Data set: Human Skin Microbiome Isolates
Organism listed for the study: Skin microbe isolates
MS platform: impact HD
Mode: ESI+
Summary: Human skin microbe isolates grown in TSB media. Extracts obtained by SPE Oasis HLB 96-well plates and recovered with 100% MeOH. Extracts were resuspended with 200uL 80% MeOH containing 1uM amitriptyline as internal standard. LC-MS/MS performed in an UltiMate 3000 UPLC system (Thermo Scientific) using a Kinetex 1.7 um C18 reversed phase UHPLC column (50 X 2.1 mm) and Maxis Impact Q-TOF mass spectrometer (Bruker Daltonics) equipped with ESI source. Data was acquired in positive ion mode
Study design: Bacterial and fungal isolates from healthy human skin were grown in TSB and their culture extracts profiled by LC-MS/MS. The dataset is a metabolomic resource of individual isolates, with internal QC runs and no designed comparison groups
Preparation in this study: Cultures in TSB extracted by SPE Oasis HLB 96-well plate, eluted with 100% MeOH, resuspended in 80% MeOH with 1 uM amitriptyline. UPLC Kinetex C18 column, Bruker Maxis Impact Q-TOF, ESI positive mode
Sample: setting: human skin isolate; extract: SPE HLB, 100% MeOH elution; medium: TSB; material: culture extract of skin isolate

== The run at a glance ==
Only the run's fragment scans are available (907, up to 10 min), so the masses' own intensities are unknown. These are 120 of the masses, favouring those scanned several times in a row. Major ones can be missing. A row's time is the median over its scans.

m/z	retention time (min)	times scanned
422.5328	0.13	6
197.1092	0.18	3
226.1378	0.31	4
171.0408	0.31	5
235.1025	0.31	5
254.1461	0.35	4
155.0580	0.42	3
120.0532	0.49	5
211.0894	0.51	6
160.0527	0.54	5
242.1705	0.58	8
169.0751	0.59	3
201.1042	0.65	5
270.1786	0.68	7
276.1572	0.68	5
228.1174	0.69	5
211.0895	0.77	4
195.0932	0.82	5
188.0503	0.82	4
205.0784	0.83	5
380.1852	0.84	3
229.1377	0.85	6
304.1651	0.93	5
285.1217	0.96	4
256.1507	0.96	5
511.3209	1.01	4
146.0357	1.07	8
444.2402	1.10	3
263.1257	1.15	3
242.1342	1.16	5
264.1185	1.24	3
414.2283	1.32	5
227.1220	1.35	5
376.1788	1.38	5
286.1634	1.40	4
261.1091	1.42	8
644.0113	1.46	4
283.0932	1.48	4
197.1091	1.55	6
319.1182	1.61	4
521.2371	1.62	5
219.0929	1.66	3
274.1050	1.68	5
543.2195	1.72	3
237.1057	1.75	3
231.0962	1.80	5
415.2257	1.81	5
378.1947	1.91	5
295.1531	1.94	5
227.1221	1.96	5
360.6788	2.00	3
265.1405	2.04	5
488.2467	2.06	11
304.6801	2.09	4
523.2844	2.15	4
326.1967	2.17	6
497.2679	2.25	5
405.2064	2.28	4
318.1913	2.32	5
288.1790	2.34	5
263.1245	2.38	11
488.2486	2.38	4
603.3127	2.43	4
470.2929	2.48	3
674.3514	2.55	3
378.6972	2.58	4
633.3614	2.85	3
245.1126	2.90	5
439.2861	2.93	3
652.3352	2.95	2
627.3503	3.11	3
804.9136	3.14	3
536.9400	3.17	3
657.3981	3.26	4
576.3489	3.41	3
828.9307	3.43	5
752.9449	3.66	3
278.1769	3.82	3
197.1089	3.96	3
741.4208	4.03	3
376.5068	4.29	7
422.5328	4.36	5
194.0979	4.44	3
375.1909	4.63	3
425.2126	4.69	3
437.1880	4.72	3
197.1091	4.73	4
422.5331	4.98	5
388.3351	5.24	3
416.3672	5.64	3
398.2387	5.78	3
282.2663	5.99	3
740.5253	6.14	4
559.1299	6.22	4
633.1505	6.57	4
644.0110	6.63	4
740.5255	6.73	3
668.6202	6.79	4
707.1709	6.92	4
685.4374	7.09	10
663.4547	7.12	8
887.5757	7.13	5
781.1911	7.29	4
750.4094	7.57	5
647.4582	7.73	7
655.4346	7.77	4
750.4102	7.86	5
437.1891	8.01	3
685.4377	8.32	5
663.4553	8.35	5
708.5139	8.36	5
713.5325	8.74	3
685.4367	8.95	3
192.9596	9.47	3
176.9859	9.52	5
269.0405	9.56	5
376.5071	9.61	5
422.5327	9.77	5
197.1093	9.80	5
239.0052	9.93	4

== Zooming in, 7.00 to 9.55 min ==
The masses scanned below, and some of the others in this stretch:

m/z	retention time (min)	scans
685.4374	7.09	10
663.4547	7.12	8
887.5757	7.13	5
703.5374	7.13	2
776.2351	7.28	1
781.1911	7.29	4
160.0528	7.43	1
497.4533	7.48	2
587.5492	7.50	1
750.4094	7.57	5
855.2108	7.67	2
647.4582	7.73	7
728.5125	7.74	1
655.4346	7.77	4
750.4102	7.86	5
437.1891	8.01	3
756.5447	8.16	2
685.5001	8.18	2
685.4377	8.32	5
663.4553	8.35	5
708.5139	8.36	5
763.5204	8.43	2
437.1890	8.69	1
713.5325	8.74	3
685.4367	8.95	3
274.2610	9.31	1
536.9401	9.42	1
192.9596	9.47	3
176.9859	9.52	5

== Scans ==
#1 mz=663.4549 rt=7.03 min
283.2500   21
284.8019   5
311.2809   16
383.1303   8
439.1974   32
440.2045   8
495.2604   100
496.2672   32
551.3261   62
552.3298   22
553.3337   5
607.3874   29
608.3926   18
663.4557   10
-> Ion formula C42H64O4P+; adduct and structure open. A better scan would help confirm this. Some main peaks are unassigned, so the spectrum may be mixed.

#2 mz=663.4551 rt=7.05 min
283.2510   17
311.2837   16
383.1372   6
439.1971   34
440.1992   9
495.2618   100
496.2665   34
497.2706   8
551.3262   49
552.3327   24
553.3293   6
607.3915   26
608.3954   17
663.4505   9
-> Ion formula C42H64O4P+; adduct and structure open. A better scan would help confirm this.

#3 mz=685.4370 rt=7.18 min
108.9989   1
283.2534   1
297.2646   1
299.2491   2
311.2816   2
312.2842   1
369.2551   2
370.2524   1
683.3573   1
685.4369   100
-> Ion formula probably C37H67O7P2+. A better scan would help confirm this.

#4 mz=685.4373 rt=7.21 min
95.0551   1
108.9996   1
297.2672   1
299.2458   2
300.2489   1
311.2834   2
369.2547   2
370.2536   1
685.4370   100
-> Ion formula probably C37H67O7P2+. A better scan would help confirm this.

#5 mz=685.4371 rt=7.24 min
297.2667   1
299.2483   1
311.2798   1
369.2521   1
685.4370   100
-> Ion formula probably C37H67O7P2+. A better scan would help confirm this.

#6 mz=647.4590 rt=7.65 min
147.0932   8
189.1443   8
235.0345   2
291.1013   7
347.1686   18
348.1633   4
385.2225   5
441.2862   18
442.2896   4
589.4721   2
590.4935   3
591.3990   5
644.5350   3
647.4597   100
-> Ion formula C42H64O3P+; adduct and structure open. A better scan would help confirm this.

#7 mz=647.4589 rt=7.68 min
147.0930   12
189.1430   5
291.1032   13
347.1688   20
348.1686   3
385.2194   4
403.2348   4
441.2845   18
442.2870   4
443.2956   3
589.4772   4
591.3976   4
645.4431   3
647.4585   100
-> Ion formula C42H64O3P+; adduct and structure open. A better scan would help confirm this.

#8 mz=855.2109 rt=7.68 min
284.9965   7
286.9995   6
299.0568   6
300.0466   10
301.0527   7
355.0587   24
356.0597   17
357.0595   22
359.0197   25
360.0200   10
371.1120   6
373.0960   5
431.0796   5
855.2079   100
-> Ion formula probably C42H40NaO18+. Estimated probability 0.54.
Peak assignments: 855.2079 C42H40NaO18+ (precursor); 431.0796 C15H20NaO13+; 373.0960 C10H22NaO13+; 371.1120 C20H19O7+; 357.0595 C18H13O8+; 355.0587 C20H12NaO5+; 301.0527 C10H14NaO9+; 300.0466 C12H12O9+•

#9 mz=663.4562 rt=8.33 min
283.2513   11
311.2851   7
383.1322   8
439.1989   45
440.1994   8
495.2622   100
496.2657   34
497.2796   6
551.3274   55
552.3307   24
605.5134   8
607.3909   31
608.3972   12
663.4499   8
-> Ion formula C42H64O4P+; adduct and structure open. A better scan would help confirm this.

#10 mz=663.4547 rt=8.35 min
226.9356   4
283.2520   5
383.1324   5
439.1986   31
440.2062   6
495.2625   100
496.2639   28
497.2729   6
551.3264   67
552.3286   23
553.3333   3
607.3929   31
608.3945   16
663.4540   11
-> Ion formula C42H64O4P+; adduct and structure open. A better scan would help confirm this.

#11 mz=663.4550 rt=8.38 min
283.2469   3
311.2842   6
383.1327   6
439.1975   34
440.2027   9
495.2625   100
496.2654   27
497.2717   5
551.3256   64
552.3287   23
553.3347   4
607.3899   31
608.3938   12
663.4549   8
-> Ion formula C42H64O4P+; adduct and structure open. A better scan would help confirm this.

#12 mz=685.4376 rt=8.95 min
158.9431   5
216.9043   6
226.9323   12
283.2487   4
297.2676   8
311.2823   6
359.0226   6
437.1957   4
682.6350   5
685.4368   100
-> Ion formula probably C42H63NaO4P+. This ion alone may not settle the call.

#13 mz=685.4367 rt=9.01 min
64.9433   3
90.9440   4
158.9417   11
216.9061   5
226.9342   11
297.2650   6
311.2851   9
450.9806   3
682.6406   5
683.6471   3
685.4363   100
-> Ion formula probably C42H63NaO4P+. This ion alone may not settle the call.

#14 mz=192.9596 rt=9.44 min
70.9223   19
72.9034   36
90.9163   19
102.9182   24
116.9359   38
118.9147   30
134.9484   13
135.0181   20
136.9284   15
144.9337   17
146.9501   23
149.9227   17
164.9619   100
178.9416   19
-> Likely inorganic or metal-containing ion. Estimated probability 0.80.

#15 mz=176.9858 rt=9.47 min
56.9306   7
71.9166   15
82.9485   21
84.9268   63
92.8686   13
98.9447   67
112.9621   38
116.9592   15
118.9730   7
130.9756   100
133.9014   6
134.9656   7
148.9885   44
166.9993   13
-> Likely inorganic or metal-containing ion. Estimated probability 0.80.

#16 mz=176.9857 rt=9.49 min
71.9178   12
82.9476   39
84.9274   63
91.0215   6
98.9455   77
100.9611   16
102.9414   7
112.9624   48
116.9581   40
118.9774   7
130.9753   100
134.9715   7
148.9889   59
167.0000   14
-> Likely inorganic or metal-containing ion. Estimated probability 0.80.

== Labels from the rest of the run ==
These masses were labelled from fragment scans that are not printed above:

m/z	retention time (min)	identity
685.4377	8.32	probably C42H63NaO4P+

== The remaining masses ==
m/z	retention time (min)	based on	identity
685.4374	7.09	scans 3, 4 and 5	tentatively C37H67O7P2+
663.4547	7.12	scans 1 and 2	probably C42H64O4P+ (the spectrum may be mixed)
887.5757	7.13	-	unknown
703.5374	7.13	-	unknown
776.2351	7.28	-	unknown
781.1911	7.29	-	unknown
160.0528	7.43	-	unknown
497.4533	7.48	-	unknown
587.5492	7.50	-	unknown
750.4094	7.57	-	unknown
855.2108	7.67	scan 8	tentatively C42H40NaO18+
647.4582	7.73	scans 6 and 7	probably C42H64O3P+
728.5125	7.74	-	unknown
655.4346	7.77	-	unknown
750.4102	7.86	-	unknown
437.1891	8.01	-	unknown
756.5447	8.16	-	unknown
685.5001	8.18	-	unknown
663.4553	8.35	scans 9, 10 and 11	probably C42H64O4P+
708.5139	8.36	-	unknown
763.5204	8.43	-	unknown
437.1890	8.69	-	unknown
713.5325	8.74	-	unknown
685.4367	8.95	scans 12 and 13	tentatively C42H63NaO4P+
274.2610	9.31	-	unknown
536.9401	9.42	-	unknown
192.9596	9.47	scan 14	probably an inorganic or metal-containing ion
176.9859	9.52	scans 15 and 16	probably an inorganic or metal-containing ion